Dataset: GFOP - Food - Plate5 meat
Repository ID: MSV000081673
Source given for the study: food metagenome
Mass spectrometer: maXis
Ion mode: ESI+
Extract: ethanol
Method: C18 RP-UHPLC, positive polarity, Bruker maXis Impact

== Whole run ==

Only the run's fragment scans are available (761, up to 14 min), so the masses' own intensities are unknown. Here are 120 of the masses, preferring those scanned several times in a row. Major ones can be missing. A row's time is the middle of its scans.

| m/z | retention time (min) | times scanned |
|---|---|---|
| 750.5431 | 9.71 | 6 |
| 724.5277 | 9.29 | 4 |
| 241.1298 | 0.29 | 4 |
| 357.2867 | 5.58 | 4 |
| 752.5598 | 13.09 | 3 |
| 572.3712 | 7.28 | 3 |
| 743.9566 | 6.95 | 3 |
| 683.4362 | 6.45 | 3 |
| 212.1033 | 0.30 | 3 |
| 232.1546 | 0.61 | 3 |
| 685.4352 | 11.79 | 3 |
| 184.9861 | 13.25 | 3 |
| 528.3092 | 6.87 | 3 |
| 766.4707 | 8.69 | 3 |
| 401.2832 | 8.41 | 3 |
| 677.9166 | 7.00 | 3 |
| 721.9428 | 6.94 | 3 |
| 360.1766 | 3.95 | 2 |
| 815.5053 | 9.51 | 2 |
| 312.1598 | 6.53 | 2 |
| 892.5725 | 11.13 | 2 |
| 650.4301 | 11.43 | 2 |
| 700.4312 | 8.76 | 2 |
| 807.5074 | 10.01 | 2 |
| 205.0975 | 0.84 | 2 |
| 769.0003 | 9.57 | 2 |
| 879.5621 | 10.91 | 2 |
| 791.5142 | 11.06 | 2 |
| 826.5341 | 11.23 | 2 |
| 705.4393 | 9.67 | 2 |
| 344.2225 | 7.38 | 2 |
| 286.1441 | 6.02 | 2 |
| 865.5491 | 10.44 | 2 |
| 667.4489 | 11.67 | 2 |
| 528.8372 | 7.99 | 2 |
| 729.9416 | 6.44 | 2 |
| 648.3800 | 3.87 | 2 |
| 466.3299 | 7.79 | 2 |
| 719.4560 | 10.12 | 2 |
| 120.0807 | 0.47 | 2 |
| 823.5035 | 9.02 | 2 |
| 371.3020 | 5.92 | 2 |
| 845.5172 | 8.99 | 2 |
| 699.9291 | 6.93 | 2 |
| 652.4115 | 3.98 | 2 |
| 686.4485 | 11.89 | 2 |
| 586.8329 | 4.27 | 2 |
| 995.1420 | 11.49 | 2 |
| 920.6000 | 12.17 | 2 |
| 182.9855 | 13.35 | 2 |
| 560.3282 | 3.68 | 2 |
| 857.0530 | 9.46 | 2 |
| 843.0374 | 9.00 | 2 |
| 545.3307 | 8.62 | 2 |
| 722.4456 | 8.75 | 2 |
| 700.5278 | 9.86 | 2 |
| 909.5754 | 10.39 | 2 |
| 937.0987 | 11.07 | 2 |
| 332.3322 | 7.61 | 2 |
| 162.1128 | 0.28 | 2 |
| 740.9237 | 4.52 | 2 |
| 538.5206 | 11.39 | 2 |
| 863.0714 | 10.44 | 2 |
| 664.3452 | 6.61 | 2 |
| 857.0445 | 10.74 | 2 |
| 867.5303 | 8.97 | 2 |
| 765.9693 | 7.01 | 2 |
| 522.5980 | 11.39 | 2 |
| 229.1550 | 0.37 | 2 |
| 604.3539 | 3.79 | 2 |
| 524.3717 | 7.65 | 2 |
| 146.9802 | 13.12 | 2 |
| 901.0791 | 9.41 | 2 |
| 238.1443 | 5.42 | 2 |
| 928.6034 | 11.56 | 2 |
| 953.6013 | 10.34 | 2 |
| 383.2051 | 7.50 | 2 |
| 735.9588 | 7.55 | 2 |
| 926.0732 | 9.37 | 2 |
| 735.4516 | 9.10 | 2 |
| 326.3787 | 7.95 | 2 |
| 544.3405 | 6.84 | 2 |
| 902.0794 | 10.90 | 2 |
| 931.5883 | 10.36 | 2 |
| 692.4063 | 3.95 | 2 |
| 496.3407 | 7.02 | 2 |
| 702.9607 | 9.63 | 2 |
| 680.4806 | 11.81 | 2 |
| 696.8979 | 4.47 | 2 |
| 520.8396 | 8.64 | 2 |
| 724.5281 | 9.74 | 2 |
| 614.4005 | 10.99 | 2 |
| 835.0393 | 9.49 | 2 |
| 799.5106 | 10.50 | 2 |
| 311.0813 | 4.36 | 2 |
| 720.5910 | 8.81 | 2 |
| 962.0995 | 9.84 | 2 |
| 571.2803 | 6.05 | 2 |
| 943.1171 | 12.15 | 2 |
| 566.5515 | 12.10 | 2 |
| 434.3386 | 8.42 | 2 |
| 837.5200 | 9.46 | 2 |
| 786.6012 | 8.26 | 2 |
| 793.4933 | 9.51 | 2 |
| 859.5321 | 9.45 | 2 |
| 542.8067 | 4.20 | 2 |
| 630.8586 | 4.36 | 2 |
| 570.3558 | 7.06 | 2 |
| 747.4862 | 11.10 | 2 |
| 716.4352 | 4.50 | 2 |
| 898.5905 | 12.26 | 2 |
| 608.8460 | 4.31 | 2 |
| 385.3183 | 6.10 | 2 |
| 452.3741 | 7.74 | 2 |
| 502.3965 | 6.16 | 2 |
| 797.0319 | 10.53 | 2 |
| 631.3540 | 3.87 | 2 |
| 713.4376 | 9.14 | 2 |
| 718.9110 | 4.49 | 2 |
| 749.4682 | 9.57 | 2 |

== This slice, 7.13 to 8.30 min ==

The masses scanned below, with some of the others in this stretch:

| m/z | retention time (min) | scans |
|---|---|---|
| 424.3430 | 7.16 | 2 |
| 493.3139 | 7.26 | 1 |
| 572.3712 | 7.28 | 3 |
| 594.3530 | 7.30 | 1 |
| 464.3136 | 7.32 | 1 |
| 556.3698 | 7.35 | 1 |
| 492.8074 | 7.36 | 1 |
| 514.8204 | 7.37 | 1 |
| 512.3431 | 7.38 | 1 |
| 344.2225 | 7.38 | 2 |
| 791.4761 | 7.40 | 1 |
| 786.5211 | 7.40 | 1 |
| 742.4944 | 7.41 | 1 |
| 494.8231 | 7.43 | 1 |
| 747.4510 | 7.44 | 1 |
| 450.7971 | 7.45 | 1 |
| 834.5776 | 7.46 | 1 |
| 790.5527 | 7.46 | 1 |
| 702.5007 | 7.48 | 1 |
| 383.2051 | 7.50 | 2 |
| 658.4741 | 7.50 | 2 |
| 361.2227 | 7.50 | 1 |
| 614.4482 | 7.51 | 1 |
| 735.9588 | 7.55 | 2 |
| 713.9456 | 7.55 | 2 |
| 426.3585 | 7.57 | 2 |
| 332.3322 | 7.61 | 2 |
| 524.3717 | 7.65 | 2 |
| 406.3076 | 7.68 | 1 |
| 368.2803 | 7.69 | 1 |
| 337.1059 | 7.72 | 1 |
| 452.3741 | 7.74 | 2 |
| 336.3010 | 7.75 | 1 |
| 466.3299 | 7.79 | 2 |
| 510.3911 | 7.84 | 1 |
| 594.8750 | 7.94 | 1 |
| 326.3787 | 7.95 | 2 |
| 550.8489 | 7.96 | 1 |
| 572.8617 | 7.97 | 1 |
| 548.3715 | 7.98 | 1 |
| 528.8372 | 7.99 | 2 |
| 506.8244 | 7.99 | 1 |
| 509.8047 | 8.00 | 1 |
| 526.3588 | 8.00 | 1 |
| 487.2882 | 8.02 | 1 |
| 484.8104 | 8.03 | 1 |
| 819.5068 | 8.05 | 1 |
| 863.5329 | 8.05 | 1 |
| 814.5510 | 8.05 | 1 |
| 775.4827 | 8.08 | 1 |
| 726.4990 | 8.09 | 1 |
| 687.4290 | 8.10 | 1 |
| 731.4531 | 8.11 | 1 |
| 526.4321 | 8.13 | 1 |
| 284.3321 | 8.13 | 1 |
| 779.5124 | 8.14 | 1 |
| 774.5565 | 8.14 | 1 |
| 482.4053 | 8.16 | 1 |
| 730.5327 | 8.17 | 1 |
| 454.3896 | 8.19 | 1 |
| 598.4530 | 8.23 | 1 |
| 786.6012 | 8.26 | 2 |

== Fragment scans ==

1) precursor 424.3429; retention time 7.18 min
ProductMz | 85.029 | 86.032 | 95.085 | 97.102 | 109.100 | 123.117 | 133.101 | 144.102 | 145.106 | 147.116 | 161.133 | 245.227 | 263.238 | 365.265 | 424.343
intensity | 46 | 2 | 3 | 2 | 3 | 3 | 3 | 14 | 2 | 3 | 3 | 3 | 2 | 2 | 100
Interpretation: The ion is C25H46NO4+. A better scan would help confirm this.
Assigned peaks: m/z 85.029 C4H5O2+; m/z 95.085 C7H11+; m/z 97.102 C7H13+; m/z 109.100 C8H13+; m/z 123.117 C9H15+; m/z 144.102 C7H14NO2+; m/z 161.133 C12H17+; m/z 245.227 C18H29+ (loss of C7H17NO4); m/z 263.238 C18H31O+ (loss of C7H15NO3); m/z 424.343 C25H46NO4+ (precursor)

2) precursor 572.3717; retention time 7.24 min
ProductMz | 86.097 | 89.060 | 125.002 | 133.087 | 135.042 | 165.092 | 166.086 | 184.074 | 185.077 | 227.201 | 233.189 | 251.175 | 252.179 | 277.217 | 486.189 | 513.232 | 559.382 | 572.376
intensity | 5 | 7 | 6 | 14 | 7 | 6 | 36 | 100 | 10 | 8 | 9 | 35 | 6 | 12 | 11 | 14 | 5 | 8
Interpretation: C30H55NO7P+; most likely C30H54NO7P as [M+H]+. No structure assigned.
Assigned peaks: m/z 86.097 C5H12N+; m/z 165.092 C10H13O2+; m/z 166.086 C9H12NO2+; m/z 184.074 C5H15NO4P+; m/z 227.201 C14H27O2+; m/z 277.217 C18H29O2+; m/z 572.376 C30H55NO7P+ (precursor)

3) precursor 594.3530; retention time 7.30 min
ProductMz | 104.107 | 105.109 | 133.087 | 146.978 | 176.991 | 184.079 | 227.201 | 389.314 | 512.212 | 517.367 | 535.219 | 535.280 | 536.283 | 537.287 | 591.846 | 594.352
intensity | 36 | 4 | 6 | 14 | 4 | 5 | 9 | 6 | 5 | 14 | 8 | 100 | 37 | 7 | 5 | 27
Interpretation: Elutes with scan 2, and together they fit one molecule, C30H54NO7P, as [M+H]+ there and [M+Na]+ here. Tentatively the lipid LPC 22:4 (C30H54NO7P, [M+Na]+).
Assigned peaks: m/z 104.107 C5H14NO+; m/z 227.201 C14H27O2+; m/z 517.367 C28H54O6P+ (loss of C2NNaO); m/z 535.280 C27H45NaO7P+ (loss of C3H9N); m/z 594.352 C30H54NNaO7P+ (precursor)

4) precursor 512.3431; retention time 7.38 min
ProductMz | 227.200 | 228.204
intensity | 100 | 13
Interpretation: Ion formula probably C24H50NO10+. This spectrum alone may not be enough to confirm it.
Assigned peaks: m/z 227.200 C14H27O2+

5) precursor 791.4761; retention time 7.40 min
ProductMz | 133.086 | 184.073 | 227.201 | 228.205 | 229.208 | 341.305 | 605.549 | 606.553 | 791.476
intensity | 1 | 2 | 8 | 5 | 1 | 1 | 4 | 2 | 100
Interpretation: Ion formula probably C38H72NaO15+. Another ion of the same compound would help confirm this.

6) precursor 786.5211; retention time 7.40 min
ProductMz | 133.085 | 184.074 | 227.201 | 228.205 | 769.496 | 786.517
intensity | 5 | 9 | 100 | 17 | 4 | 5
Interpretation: C38H76NO15+; most likely C38H72O15 as [M+NH4]+. No structure assigned.
Assigned peaks: m/z 227.201 C14H27O2+; m/z 769.496 C38H73O15+ (loss of NH3); m/z 786.517 C38H76NO15+ (precursor)

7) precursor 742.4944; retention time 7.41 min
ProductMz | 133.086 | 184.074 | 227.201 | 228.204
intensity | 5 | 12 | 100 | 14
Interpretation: C36H72NO14+; most likely C36H68O14 as [M+NH4]+. No structure assigned.
Assigned peaks: m/z 227.201 C14H27O2+

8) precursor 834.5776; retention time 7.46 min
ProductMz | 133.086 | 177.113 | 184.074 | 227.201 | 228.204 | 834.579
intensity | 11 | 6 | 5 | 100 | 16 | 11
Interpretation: [M+NH4]+ of C40H80O16; probably CCCCCCCCCCCC(=O)OCCOCCOCCOCCOCCOCCOCCOCCOCCOCCOCCOCCOCCOCCO or a near isomer. Likely class: Fatty Acyls.
Assigned peaks: m/z 177.113 C8H17O4+; m/z 227.201 C14H27O2+; m/z 834.579 C40H84NO16+ (precursor)

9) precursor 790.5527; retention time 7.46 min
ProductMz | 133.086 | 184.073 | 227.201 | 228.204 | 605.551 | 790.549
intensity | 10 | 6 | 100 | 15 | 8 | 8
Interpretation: [M+NH4]+ of C38H76O15; probably CCCCCCCCCCCC(=O)OCCOCCOCCOCCOCCOCCOCCOCCOCCOCCOCCOCCOCCO or a near isomer. Likely class: Fatty Acyls.
Assigned peaks: m/z 227.201 C14H27O2+; m/z 790.549 C38H80NO15+ (precursor)

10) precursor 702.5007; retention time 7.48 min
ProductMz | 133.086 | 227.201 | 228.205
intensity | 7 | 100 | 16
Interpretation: [M+NH4]+ of C34H68O13; probably CCCCCCCCCCCC(=O)OCCOCCOCCOCCOCCOCCOCCOCCOCCOCCOCCO or a near isomer. Likely class: Fatty Acyls.
Assigned peaks: m/z 227.201 C14H27O2+

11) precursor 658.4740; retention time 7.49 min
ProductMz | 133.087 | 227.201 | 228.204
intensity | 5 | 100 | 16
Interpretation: [M+NH4]+ of C32H64O12; probably CCCCCCCCCCCC(=O)OCCOCCOCCOCCOCCOCCOCCOCCOCCOCCO or a near isomer. Likely class: Fatty Acyls.
Assigned peaks: m/z 227.201 C14H27O2+

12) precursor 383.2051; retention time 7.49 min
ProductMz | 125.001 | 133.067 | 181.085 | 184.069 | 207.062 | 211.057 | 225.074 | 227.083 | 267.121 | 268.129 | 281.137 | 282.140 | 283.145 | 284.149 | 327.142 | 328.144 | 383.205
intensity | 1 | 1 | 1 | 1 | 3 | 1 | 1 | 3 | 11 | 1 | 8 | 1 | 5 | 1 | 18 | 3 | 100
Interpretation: Likely Tributyl citrate, CCCCOC(=O)CC(O)(CC(=O)OCCCC)C(=O)OCCCC (C18H32O7, [M+Na]+). Likely class: Carboxylic acids and derivatives.
Possible structures for C18H32O7 [M+Na]+ (probability): Tributyl citrate, CCCCOC(=O)CC(O)(CC(=O)OCCCC)C(=O)OCCCC, p=83%; tris(2-methylpropyl) 2-hydroxypropane-1,2,3-tricarboxylate, CC(C)COC(=O)CC(O)(CC(=O)OCC(C)C)C(=O)OCC(C)C, p=6%; other, p=11%
Assigned peaks: m/z 207.062 C9H12NaO4+ (loss of C9H20O3); m/z 225.074 C9H14NaO5+ (loss of C9H18O2); m/z 267.121 C12H20NaO5+ (loss of C6H12O2); m/z 281.137 C13H22NaO5+ (loss of C5H10O2); m/z 327.142 C14H24NaO7+ (loss of C4H8); m/z 383.205 C18H32NaO7+ (precursor)

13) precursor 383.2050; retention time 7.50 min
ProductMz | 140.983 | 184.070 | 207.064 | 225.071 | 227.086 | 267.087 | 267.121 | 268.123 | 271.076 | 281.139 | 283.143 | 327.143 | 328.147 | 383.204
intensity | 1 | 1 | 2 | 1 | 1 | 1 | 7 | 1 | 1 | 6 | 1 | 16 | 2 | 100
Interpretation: The ion is C18H32NaO7+.

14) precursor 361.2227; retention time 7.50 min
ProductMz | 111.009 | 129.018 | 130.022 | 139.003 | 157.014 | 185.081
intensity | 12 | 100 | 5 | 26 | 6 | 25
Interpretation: Elutes with scan 12, and together they fit one molecule, C18H32O7, as [M+Na]+ there and [M+H]+ here. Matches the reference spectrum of Tributyl citrate. Formula C18H32O7, ion [M+H]+, structure CCCCOC(=O)CC(O)(CC(=O)OCCCC)C(=O)OCCCC.
Assigned peaks: m/z 111.009 C5H3O3+; m/z 129.018 C5H5O4+; m/z 157.014 C6H5O5+; m/z 185.081 C9H13O4+ (loss of C9H20O3)

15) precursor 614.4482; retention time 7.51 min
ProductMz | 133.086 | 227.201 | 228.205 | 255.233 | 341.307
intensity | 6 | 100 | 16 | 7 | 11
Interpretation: [M+NH4]+ of C30H60O11; a weak lead is CCCCCCCCCCCC(=O)OCCOCCOCCOCCOCCOCCOCCOCCOCCO or something close to it.
Assigned peaks: m/z 227.201 C14H27O2+; m/z 255.233 C16H31O2+

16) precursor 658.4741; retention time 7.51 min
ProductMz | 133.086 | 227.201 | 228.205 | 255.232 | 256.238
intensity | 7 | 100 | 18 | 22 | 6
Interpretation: [M+NH4]+ of C32H64O12; probably CCCCCCCCCCCC(=O)OCCOCCOCCOCCOCCOCCOCCOCCOCCOCCO or a near isomer. Likely class: Fatty Acyls.
Assigned peaks: m/z 227.201 C14H27O2+; m/z 255.232 C16H31O2+

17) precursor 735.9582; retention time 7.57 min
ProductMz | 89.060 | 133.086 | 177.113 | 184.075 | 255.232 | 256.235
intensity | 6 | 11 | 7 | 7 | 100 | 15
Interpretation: Low-mass fragments fit 89.060 C4H9O2+. Formula: undetermined. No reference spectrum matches.

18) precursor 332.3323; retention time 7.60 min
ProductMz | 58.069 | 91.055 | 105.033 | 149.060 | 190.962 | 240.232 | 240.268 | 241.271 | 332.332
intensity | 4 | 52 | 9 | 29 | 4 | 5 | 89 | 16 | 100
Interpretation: The ion is C23H42N+. Likely class: Benzene and substituted derivatives.
Assigned peaks: m/z 91.055 C7H7+; m/z 240.268 C16H34N+ (loss of C7H8); m/z 332.332 C23H42N+ (precursor)

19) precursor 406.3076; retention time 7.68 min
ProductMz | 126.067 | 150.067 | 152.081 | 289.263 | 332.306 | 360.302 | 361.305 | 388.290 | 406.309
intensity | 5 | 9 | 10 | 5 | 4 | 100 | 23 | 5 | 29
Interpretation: C23H40N3O3+; most likely C23H39N3O3 as [M+H]+. No structure assigned.
Assigned peaks: m/z 126.067 C5H8N3O+; m/z 150.067 C7H8N3O+; m/z 152.081 C7H10N3O+; m/z 289.263 C19H33N2+ (loss of C4H7NO3); m/z 332.306 C21H38N3+ (loss of C2H2O3); m/z 360.302 C22H38N3O+ (loss of CH2O2); m/z 406.309 C23H40N3O3+ (precursor)

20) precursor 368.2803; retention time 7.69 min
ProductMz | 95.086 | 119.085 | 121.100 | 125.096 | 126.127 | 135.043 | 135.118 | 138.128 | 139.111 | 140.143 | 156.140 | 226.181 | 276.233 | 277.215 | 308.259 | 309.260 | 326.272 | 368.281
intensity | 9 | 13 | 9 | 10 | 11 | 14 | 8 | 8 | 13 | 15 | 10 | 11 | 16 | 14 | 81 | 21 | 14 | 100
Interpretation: The ion is C21H38NO4+.
Assigned peaks: m/z 95.086 C7H11+; m/z 119.085 C9H11+; m/z 121.100 C9H13+; m/z 125.096 C8H13O+; m/z 135.043 C8H7O2+; m/z 138.128 C9H16N+; m/z 139.111 C9H15O+; m/z 140.143 C9H18N+; m/z 226.181 C13H24NO2+ (loss of C8H14O2); m/z 276.233 C18H30NO+ (loss of C3H8O3); m/z 277.215 C18H29O2+ (loss of C3H9NO2); m/z 308.259 C19H34NO2+ (loss of C2H4O2); m/z 368.281 C21H38NO4+ (precursor)

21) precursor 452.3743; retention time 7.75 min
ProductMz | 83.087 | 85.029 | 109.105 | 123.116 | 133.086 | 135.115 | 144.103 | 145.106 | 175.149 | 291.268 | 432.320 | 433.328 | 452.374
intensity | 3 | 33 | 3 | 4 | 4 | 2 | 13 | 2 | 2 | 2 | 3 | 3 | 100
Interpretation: The ion is C27H50NO4+. Likely class: Fatty Acyls. A better scan would help confirm this.
Assigned peaks: m/z 85.029 C4H5O2+; m/z 144.103 C7H14NO2+; m/z 291.268 C20H35O+ (loss of C7H15NO3); m/z 452.374 C27H50NO4+ (precursor)

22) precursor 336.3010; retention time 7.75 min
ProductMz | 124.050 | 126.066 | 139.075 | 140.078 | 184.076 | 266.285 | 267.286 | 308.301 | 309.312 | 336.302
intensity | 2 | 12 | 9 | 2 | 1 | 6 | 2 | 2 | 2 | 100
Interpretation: C20H38N3O+; most likely C20H37N3O as [M+H]+. No structure assigned.
Assigned peaks: m/z 124.050 C5H6N3O+; m/z 126.066 C5H8N3O+; m/z 139.075 C6H9N3O+•; m/z 266.285 C18H36N+ (loss of C2H2N2O); m/z 336.302 C20H38N3O+ (precursor)

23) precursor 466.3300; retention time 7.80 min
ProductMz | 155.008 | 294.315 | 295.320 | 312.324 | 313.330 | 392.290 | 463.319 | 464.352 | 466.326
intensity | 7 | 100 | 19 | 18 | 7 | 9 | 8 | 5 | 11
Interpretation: Tentatively the lipid LPE O-18:1 (C23H48NO6P, [M+H]+). Another ion of the same compound would help confirm this.
Assigned peaks: m/z 294.315 C20H40N+ (loss of C3H9O6P); m/z 466.326 C23H49NO6P+ (precursor)

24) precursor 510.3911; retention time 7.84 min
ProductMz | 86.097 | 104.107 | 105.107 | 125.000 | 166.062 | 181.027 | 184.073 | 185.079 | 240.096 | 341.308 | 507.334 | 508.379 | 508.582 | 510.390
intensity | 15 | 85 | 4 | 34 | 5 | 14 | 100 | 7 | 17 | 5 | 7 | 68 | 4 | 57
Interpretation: C26H57NO6P+; most likely C26H56NO6P as [M+H]+. No structure assigned. Likely class: Glycerophospholipids.
Assigned peaks: m/z 86.097 C5H12N+; m/z 104.107 C5H14NO+; m/z 125.000 C2H6O4P+; m/z 166.062 C5H13NO3P+; m/z 181.027 C5H10O5P+; m/z 184.073 C5H15NO4P+; m/z 510.390 C26H57NO6P+ (precursor)

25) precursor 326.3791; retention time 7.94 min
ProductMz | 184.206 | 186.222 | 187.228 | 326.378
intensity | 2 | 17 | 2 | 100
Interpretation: Didecyl-dimethylammonium, CCCCCCCCCC[N+](C)(C)CCCCCCCCCC or a close isomer (C22H48N, [M]+). Likely class: Organonitrogen compounds.
Assigned peaks: m/z 184.206 C12H26N+ (loss of C10H22); m/z 186.222 C12H28N+ (loss of C10H20); m/z 326.378 C22H48N+ (precursor)

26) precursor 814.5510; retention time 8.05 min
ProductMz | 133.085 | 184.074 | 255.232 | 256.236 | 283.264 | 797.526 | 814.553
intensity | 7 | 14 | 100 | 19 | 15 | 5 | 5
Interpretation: Ion formula probably C40H80NO15+.
Possible structures for C40H76O15 [M+NH4]+ (probability): CCCCCCCCCCCCCC(=O)OCCOCCOCCOCCOCCOCCOCCOCCOCCOCCOC(=O)CCCCC(=O)O (in silico), p=16%; other, p=84%
Assigned peaks: m/z 255.232 C16H31O2+; m/z 283.264 C18H35O2+; m/z 797.526 C40H77O15+ (loss of NH3); m/z 814.553 C40H80NO15+ (precursor)

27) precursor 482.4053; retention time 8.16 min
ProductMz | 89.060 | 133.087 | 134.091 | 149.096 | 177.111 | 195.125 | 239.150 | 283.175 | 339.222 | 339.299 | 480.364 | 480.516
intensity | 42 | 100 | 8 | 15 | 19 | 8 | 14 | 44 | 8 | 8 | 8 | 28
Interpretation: C25H56NO7+; most likely C25H52O7 as [M+NH4]+. No structure assigned. A better scan would help confirm this.
Possible structures for C25H52O7 [M+NH4]+ (probability): CCCCCCCCCCCCCOCCOCCOCCOCCOCCOCCO, p=22%; CCCCCCCCCCCC(C)OCCOCCOCCOCCOCCOCCO (in silico), p=6%; other, p=72%
Assigned peaks: m/z 149.096 C10H13O+; m/z 239.150 C10H23O6+; m/z 283.175 C12H27O7+ (loss of C13H29N)

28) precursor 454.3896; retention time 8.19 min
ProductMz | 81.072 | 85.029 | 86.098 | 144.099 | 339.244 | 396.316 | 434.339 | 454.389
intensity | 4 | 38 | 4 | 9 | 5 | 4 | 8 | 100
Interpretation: The ion is C27H52NO4+.
Assigned peaks: m/z 85.029 C4H5O2+; m/z 454.389 C27H52NO4+ (precursor)

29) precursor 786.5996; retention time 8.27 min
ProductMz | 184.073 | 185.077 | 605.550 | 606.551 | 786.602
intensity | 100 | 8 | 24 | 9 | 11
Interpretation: The ion is C44H85NO8P+. Likely class: Glycerophospholipids.
Assigned peaks: m/z 184.073 C5H15NO4P+; m/z 605.550 C39H73O4+ (loss of C5H12NO4P); m/z 786.602 C44H85NO8P+ (precursor)

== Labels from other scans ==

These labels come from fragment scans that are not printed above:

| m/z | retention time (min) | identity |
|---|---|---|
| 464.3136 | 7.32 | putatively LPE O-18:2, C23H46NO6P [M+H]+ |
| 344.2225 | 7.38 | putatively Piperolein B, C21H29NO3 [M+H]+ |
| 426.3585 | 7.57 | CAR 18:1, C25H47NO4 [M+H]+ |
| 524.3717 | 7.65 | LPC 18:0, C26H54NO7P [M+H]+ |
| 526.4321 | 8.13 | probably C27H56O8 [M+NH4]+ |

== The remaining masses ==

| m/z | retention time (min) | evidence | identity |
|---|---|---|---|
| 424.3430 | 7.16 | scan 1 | probably C25H46NO4+ |
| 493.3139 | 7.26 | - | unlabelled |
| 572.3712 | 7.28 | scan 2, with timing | probably [M+H]+ of the molecule that gives 594.3530 (tentatively LPC 22:4) |
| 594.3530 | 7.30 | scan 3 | tentatively LPC 22:4, C30H54NO7P [M+Na]+ |
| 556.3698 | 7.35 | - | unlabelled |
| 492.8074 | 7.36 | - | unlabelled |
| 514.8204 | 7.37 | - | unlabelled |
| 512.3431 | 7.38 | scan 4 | tentatively C24H50NO10+ |
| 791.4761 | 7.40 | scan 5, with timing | probably [M+Na]+ of the molecule that gives 786.5211 (C38H72O15) |
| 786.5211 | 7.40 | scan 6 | probably C38H72O15 [M+NH4]+ |
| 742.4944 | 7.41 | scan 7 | probably C36H68O14 [M+NH4]+ |
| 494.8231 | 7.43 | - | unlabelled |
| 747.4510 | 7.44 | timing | probably [M+Na]+ of the molecule that gives 742.4944 (C36H68O14) |
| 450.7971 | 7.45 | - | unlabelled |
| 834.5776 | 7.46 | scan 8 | likely CCCCCCCCCCCC(=O)OCCOCCOCCOCCOCCOCCOCCOCCOCCOCCOCCOCCOCCOCCO or an isomer, C40H80O16 [M+NH4]+, usually a lab contaminant |
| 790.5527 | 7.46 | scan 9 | likely CCCCCCCCCCCC(=O)OCCOCCOCCOCCOCCOCCOCCOCCOCCOCCOCCOCCOCCO or an isomer, C38H76O15 [M+NH4]+, usually a lab contaminant |
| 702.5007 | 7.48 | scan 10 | likely CCCCCCCCCCCC(=O)OCCOCCOCCOCCOCCOCCOCCOCCOCCOCCOCCO or an isomer, C34H68O13 [M+NH4]+, usually a lab contaminant |
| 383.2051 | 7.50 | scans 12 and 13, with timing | probably [M+Na]+ of the molecule that gives 361.2227 (putatively Tributyl citrate), usually a lab contaminant |
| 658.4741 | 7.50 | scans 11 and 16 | likely CCCCCCCCCCCC(=O)OCCOCCOCCOCCOCCOCCOCCOCCOCCOCCO or an isomer, C32H64O12 [M+NH4]+, usually a lab contaminant |
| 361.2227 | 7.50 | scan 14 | putatively Tributyl citrate, C18H32O7 [M+H]+, usually a lab contaminant |
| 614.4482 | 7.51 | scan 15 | tentatively CCCCCCCCCCCC(=O)OCCOCCOCCOCCOCCOCCOCCOCCOCCO or an isomer, C30H60O11 [M+NH4]+, usually a lab contaminant |
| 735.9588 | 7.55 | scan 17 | unlabelled |
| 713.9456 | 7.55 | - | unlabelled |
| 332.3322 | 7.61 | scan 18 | C23H42N+ |
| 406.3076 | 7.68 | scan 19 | probably C23H39N3O3 [M+H]+ |
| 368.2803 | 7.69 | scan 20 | C21H38NO4+ |
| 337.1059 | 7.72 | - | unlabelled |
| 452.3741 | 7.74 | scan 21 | probably C27H50NO4+ |
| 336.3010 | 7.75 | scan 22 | probably C20H37N3O [M+H]+ |
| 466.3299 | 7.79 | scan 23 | tentatively LPE O-18:1, C23H48NO6P [M+H]+ |
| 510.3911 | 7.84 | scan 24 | probably C26H56NO6P [M+H]+ |
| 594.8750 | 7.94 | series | probably an ethoxylated polymer, one of a series with steps of C2H4O |
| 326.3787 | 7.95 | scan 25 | Didecyl-dimethylammonium or an isomer, C22H48N [M]+, usually a lab contaminant |
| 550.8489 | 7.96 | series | probably an ethoxylated polymer, one of a series with steps of C2H4O |
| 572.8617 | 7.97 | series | probably an ethoxylated polymer, one of a series with steps of C2H4O |
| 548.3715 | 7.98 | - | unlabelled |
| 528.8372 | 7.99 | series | probably an ethoxylated polymer, one of a series with steps of C2H4O |
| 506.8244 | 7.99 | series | probably an ethoxylated polymer, one of a series with steps of C2H4O |
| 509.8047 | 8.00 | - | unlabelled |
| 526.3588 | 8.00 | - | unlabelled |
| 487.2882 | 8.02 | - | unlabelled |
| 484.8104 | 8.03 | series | probably an ethoxylated polymer, one of a series with steps of C2H4O |
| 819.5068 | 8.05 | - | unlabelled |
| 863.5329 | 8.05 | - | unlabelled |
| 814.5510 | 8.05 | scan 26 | tentatively C40H80NO15+ |
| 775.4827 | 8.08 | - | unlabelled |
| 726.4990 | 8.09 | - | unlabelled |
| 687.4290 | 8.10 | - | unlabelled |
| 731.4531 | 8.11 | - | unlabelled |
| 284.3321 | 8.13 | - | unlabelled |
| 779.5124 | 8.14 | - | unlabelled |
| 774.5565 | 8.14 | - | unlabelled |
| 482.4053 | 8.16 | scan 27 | probably C25H52O7 [M+NH4]+ |
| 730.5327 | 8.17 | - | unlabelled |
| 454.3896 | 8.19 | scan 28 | C27H52NO4+ |
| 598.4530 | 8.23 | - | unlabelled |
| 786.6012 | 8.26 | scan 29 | C44H85NO8P+ |

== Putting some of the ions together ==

- At 7.30 min, 2 masses probably come from one molecule, tentatively LPC 22:4 (C30H54NO7P): 594.3530 [M+Na]+ and 572.3712 [M+H]+.
- At 7.40 min, 2 masses probably come from one molecule, C38H72O15: 786.5211 [M+NH4]+ and 791.4761 [M+Na]+.
- At 7.41 min, 2 masses probably come from one molecule, C36H68O14: 742.4944 [M+NH4]+ and 747.4510 [M+Na]+.
- At 7.50 min, 2 masses probably come from one molecule, putatively Tributyl citrate (C18H32O7), usually a lab contaminant: 361.2227 [M+H]+ and 383.2051 [M+Na]+.